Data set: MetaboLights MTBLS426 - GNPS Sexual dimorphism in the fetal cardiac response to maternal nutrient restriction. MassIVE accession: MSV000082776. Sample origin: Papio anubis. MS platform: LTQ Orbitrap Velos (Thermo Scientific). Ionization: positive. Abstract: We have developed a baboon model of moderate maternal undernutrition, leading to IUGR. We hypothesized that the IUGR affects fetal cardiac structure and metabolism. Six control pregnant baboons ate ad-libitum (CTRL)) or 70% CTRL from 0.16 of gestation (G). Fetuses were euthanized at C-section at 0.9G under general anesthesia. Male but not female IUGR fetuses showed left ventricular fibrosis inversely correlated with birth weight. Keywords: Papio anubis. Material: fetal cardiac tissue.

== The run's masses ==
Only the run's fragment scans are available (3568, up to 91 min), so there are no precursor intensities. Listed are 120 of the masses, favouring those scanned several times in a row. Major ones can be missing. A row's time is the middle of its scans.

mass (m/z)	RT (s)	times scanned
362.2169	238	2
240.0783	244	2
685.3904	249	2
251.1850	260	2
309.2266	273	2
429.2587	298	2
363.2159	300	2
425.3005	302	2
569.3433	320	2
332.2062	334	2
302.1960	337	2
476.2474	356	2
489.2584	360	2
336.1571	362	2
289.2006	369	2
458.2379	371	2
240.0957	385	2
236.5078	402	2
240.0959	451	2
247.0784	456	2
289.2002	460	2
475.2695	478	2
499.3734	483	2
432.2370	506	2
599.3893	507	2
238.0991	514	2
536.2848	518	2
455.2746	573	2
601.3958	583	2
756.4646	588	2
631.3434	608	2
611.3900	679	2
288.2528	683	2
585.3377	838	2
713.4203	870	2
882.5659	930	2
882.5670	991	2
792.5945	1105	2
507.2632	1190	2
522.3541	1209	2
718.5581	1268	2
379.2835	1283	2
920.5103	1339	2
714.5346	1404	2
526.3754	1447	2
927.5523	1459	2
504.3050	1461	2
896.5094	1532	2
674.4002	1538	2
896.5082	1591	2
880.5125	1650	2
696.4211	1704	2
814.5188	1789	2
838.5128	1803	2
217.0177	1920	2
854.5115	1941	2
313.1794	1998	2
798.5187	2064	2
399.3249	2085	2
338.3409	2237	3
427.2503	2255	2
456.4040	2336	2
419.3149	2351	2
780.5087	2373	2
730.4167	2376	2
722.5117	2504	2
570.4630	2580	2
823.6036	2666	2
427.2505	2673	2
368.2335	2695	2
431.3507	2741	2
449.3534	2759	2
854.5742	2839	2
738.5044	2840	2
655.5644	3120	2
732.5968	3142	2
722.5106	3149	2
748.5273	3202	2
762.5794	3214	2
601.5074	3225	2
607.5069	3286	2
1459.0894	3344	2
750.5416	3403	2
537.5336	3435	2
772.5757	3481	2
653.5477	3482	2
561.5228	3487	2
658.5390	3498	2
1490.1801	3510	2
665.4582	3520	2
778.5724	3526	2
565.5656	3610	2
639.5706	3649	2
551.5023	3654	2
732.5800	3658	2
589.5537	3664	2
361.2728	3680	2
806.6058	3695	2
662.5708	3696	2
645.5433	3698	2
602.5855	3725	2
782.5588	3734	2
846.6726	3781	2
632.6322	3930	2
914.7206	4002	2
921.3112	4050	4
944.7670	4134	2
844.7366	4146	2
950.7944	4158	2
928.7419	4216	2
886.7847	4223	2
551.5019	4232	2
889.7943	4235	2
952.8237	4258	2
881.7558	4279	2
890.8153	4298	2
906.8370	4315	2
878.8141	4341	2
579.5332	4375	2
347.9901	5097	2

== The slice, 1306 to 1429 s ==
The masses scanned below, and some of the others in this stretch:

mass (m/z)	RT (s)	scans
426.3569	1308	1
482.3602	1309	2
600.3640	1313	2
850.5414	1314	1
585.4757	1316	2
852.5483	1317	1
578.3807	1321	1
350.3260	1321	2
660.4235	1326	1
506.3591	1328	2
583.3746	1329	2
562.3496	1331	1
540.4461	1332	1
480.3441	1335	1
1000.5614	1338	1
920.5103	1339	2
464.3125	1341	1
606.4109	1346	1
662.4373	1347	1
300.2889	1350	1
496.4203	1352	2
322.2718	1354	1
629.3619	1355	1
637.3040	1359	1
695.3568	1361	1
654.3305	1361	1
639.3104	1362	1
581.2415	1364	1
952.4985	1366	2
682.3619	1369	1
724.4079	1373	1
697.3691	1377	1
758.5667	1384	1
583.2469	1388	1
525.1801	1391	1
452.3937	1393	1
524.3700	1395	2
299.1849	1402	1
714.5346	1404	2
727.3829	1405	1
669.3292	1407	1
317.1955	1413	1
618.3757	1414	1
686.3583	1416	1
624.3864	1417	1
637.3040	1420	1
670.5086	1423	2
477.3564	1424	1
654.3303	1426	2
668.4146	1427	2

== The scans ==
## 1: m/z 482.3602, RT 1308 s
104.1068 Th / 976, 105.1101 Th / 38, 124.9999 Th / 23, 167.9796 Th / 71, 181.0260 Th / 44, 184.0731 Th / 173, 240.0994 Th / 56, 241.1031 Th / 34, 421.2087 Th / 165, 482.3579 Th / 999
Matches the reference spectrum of LPC O-16:0: C24H52NO6P, ion [M+H]+. Class: ether lysophosphatidylcholine.
Peak assignments:
482.3579 C24H53NO6P+ precursor
240.0994 C8H19NO5P+
184.0731 C5H15NO4P+
181.0260 C5H10O5P+
124.9999 C2H6O4P+
104.1068 C5H14NO+

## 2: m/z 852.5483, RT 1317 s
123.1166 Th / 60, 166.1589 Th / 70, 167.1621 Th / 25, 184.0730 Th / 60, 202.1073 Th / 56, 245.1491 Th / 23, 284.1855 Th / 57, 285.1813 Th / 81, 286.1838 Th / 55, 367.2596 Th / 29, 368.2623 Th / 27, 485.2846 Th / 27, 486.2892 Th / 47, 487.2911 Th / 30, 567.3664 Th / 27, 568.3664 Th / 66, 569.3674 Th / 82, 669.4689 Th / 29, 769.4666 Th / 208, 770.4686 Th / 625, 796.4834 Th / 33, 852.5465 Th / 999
Fragments with one fitting formula: 166.1589 C11H20N+, 123.1166 C9H15+.

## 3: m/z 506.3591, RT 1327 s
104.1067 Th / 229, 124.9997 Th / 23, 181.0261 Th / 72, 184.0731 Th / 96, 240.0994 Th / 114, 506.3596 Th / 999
[M+H]+ of LPC O-18:2, C26H52NO6P. Confidence 0.93.
Peak assignments:
506.3596 C26H53NO6P+ precursor
240.0994 C8H19NO5P+
184.0731 C5H15NO4P+
181.0261 C5H10O5P+
124.9997 C2H6O4P+
104.1067 C5H14NO+

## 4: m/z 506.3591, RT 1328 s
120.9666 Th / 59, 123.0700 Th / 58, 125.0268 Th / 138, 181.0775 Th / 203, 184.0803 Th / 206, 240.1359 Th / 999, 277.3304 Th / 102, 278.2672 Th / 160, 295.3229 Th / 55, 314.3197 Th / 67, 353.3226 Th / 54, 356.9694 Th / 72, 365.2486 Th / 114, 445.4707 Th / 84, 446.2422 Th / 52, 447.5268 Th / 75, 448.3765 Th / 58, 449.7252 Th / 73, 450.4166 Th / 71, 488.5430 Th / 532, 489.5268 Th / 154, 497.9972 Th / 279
Tentatively the lipid LPC 18:0 (C26H54NO7P, [M+H-H2O]+).

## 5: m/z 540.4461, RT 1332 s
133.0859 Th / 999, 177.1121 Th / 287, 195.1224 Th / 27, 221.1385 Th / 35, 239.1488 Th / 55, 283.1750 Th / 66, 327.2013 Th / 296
Tentatively CCCCCCCCCCCCCCOCCOCCOCCOCCOCCOCCOCCO or a related isomer (C28H58O8, [M+NH4]+). Confidence 0.51. Class: Organooxygen compounds.
Peak assignments:
327.2013 C14H31O8+
283.1750 C12H27O7+
239.1488 C10H23O6+

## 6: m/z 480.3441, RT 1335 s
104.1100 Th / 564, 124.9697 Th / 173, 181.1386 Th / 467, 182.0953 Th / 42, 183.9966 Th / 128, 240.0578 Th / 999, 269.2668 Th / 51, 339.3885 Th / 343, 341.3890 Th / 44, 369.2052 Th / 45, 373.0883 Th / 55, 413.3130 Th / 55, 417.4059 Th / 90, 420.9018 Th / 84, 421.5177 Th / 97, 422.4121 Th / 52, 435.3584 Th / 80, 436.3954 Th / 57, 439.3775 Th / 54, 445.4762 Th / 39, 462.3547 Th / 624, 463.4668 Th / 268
Tentative composition C24H51NO6P+.

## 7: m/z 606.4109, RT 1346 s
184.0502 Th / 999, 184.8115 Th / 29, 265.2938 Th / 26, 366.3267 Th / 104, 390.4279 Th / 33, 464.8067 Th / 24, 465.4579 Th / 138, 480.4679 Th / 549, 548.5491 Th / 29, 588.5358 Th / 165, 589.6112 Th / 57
Tentative composition C31H61NO8P+. A better scan would help confirm this. Confidence 0.73.

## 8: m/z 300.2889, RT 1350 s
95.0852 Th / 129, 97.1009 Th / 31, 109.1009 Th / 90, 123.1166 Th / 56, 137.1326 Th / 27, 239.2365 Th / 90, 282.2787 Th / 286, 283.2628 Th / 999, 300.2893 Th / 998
Likely Palmitoylethanolamide, CCCCCCCCCCCCCCCC(=O)NCCO or a close isomer (C18H37NO2, [M+H]+). Confidence 0.75. Class: Organonitrogen compounds.
Peak assignments:
300.2893 C18H38NO2+ precursor
283.2628 C18H35O2+ (loss of NH3)
282.2787 C18H36NO+ (loss of H2O)
239.2365 C16H31O+ (loss of C2H7NO)
123.1166 C9H15+
109.1009 C8H13+
95.0852 C7H11+

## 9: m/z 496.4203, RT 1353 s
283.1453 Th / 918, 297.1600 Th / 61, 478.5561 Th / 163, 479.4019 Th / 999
Composition C26H58NO7+; not identified further. A better scan would help confirm this. Much of the strong signal is not assigned to this ion.

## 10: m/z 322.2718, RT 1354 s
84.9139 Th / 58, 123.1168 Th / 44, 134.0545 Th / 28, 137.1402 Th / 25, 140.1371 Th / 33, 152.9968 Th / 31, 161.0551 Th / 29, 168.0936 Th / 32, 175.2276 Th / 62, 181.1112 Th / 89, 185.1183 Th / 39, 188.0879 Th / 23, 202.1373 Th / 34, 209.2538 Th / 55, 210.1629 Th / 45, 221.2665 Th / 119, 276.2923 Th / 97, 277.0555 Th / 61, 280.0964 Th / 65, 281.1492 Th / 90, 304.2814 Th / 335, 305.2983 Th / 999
Comes out with scan 8, and the two masses fit one molecule, C18H37NO2, as [M+H]+ there and [M+Na]+ here. Going by this scan only: Tentative composition C20H36NO2+. A better scan would help confirm this. Much of the strong signal is not assigned to this ion.

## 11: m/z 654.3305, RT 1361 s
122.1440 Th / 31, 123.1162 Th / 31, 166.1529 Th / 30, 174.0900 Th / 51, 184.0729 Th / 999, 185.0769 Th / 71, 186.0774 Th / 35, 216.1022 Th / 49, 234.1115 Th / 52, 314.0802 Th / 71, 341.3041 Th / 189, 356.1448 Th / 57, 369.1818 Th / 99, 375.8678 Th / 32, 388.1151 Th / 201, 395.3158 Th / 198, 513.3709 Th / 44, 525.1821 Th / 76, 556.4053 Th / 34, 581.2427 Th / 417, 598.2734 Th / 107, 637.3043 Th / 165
Tentative composition C33H54NO8P2+. This spectrum alone may not be enough to confirm it. Confidence 0.61.
Peak assignments:
637.3043 C33H51O8P2+ (loss of NH3)
581.2427 C29H43O8P2+ (loss of C4H11N)
525.1821 C25H35O8P2+
395.3158 C24H43O4+
369.1818 C19H30O5P+
341.3041 C21H41O3+
314.0802 C20H12NO3+
234.1115 C13H16NO3+
216.1022 C13H14NO2+
184.0729 C5H15NO4P+

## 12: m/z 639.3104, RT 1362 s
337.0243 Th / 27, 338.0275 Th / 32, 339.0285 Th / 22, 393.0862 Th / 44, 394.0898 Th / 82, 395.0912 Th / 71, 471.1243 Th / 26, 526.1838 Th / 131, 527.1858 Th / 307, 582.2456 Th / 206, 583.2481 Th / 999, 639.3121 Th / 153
Precursor loses C4H8 to 583.2481. Candidate ion formulas, none certain: C31H47N2O12+, score 0.15; C34H48NaO10+, score 0.10.

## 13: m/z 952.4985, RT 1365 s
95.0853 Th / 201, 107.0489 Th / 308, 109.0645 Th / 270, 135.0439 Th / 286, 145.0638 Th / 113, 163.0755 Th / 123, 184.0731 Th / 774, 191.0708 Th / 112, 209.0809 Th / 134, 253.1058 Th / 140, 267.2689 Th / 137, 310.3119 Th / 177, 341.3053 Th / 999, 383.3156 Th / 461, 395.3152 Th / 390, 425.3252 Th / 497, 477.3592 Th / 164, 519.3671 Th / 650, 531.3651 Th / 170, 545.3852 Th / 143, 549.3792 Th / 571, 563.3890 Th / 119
Fragments with one fitting formula: 95.0853 C7H11+.

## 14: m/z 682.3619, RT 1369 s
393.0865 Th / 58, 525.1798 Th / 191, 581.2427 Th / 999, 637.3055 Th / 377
Precursor loses C2H7N to 637.3055. Candidate ion formulas, none certain: C31H56NO15+, score 0.64; C35H56NO10S+, score 0.11. If C31H56NO15+: assigned ions: 637.3055 C29H49O15+, 581.2427 C25H41O15+, 525.1798 C21H33O15+, 393.0865 C11H21O15+.

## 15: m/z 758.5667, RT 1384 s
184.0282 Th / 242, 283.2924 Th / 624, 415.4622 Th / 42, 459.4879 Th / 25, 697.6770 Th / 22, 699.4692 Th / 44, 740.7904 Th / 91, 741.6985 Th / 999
Tentative composition C42H81NO8P+. Much of the strong signal is not assigned to this ion.

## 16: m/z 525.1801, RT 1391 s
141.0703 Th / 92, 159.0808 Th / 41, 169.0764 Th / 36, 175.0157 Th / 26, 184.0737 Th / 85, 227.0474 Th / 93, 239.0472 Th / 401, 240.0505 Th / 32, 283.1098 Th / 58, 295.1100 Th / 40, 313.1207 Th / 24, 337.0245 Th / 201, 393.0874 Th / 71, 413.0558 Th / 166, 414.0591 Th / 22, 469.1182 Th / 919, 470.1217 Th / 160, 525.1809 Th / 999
C25H35O8P2+; most likely C25H34O8P2 as [M+H]+. No structure assigned. Confidence 0.75.
Possible structures for C25H34O8P2 [M+H]+ (probability):
CC(C)(C)c1ccc(OP2(=O)OCC3(CO2)COP(=O)(Oc2ccc(C(C)(C)C)cc2)OC3)cc1 (in silico) (0.12)
CC(C)(C)c1ccccc1OP1(=O)OCC2(CO1)COP(=O)(Oc1ccccc1C(C)(C)C)OC2 (in silico) (0.05)
something else (0.83)
Peak assignments:
525.1809 C25H35O8P2+ precursor
469.1182 C21H27O8P2+ (loss of C4H8)
413.0558 C17H19O8P2+
337.0245 C11H15O8P2+
295.1100 C15H20O4P+
283.1098 C14H20O4P+
239.0472 C11H12O4P+
227.0474 C10H12O4P+
159.0808 C11H11O+
141.0703 C11H9+

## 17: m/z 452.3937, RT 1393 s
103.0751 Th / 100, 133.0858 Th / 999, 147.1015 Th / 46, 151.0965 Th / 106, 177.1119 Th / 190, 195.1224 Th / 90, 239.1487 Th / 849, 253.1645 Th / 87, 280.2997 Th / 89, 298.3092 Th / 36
Tentatively CCCCCCCCCCCCCCOCCOCCOCCOCCOCCO or a related isomer (C24H50O6, [M+NH4]+). Confidence 0.55. Class: Organooxygen compounds.
Peak assignments:
253.1645 C11H25O6+
239.1487 C10H23O6+
195.1224 C8H19O5+
151.0965 C6H15O4+
147.1015 C7H15O3+
103.0751 C5H11O2+

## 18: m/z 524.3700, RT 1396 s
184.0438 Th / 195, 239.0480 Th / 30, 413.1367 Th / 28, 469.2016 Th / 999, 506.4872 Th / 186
Composition C26H55NO7P+; not identified further. Much of the strong signal is not assigned to this ion.

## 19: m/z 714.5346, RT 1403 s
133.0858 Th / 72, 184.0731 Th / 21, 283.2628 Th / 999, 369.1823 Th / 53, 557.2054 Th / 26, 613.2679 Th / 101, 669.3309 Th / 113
Likely CCCCCCCCCCCCCCCC(=O)OCCOCCOCCOCCOCCOCCOCCOCCOCCOCCO or a close isomer (C36H72O12, [M+NH4]+). Confidence 0.70. Class: Fatty Acyls.
Peak assignments:
283.2628 C18H35O2+
133.0858 C6H13O3+

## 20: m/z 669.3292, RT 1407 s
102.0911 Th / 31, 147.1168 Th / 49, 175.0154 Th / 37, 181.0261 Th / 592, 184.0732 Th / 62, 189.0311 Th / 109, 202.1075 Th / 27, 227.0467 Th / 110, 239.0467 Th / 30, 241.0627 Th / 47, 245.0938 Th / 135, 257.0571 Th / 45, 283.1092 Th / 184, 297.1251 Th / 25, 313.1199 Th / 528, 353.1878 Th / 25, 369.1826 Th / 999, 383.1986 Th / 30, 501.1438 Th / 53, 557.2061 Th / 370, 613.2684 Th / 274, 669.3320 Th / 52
Precursor loses C4H8 to 613.2684. Candidate ion formulas, none certain: C41H46N2NaO5+, score 0.17.

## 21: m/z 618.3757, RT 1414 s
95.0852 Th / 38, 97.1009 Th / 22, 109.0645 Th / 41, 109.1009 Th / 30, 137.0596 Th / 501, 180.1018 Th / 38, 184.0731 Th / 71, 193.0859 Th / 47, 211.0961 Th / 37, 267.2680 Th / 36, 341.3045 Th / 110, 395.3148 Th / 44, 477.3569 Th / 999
Composition C31H57NO9P+; not identified further. Confidence 0.96. Class: Glycerophospholipids.
Peak assignments:
477.3569 C29H49O5+
395.3148 C24H43O4+
341.3045 C21H41O3+
193.0859 C11H13O3+
184.0731 C5H15NO4P+
137.0596 C8H9O2+
109.0645 C7H9O+

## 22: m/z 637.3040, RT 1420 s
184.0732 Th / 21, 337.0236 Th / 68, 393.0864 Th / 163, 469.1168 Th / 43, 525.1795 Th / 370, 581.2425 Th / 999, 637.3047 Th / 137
Precursor loses C4H8 to 581.2425. Candidate ion formulas, none certain: C27H50NaO15+, score 0.40.

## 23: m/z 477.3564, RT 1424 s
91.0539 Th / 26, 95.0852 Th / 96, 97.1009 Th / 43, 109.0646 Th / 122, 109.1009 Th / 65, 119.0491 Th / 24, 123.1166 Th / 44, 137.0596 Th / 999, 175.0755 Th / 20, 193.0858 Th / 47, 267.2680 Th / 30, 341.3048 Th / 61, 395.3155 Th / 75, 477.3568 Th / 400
The ion is best explained as C29H49O5+.
Peak assignments:
477.3568 C29H49O5+ precursor
395.3155 C24H43O4+ (loss of C5H6O)
341.3048 C21H41O3+
193.0858 C11H13O3+
137.0596 C8H9O2+
123.1166 C9H15+
109.1009 C8H13+
109.0646 C7H9O+
97.1009 C7H13+
95.0852 C7H11+

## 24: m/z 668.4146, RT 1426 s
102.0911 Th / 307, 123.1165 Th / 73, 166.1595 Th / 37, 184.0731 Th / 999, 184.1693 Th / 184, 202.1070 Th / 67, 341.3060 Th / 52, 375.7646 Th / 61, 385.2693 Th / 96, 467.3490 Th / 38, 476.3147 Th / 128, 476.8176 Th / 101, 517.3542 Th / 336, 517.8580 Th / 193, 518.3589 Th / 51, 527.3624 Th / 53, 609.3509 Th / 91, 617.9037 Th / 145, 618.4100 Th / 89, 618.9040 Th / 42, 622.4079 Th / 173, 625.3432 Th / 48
Precursor loses CH2O2 to 622.4079. Candidate ion formulas, none certain: C39H58NO8+, score 0.53. If right, neutral C39H57NO8, [M+H]+. If C39H58NO8+: assigned ions: 622.4079 C38H56NO6+, 476.3147 C31H42NO3+, 341.3060 C21H41O3+, 202.1070 C9H16NO4+, 184.1693 C11H22NO+, 123.1165 C9H15+, 102.0911 C5H12NO+.

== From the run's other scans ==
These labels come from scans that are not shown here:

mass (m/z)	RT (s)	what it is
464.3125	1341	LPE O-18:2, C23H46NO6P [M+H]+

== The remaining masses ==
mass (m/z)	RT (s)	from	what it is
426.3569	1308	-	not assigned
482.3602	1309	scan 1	putatively LPC O-16:0, C24H52NO6P [M+H]+
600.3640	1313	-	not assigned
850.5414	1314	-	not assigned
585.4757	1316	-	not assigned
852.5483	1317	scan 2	not assigned
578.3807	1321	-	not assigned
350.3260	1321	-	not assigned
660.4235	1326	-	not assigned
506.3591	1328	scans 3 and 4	LPC O-18:2, C26H52NO6P [M+H]+
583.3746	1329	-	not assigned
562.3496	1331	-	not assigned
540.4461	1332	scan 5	tentatively CCCCCCCCCCCCCCOCCOCCOCCOCCOCCOCCOCCO or an isomer, C28H58O8 [M+NH4]+, usually a lab contaminant
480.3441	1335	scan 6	tentatively C24H51NO6P+
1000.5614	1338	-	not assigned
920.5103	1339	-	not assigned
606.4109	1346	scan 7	tentatively C31H61NO8P+
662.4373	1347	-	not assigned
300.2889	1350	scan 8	likely Palmitoylethanolamide or an isomer, C18H37NO2 [M+H]+
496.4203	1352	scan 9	probably C26H58NO7+ (the spectrum may be mixed)
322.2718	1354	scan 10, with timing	tentatively C20H36NO2+ (the spectrum may be mixed), though it may just be [M+Na]+ of the molecule that gives 300.2889 (likely Palmitoylethanolamide or an isomer)
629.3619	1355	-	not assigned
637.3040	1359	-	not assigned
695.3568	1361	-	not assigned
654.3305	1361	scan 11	tentatively C33H54NO8P2+
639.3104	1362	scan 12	not assigned
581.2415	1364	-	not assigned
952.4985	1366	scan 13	not assigned
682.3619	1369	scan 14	not assigned
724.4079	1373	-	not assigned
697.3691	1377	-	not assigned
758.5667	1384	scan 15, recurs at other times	tentatively C42H81NO8P+ (the spectrum may be mixed) (perhaps background, or a peak's tail)
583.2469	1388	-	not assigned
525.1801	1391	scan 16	probably C25H34O8P2 [M+H]+
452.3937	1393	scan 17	tentatively CCCCCCCCCCCCCCOCCOCCOCCOCCOCCO or an isomer, C24H50O6 [M+NH4]+, usually a lab contaminant
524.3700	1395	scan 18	probably C26H55NO7P+ (the spectrum may be mixed)
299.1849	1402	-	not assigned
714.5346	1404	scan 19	likely CCCCCCCCCCCCCCCC(=O)OCCOCCOCCOCCOCCOCCOCCOCCOCCOCCO or an isomer, C36H72O12 [M+NH4]+, usually a lab contaminant
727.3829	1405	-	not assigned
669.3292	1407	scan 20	not assigned
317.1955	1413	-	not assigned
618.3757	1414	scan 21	C31H57NO9P+
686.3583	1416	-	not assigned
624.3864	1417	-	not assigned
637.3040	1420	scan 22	not assigned
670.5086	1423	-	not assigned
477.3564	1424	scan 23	C29H49O5+
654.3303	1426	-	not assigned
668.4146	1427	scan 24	not assigned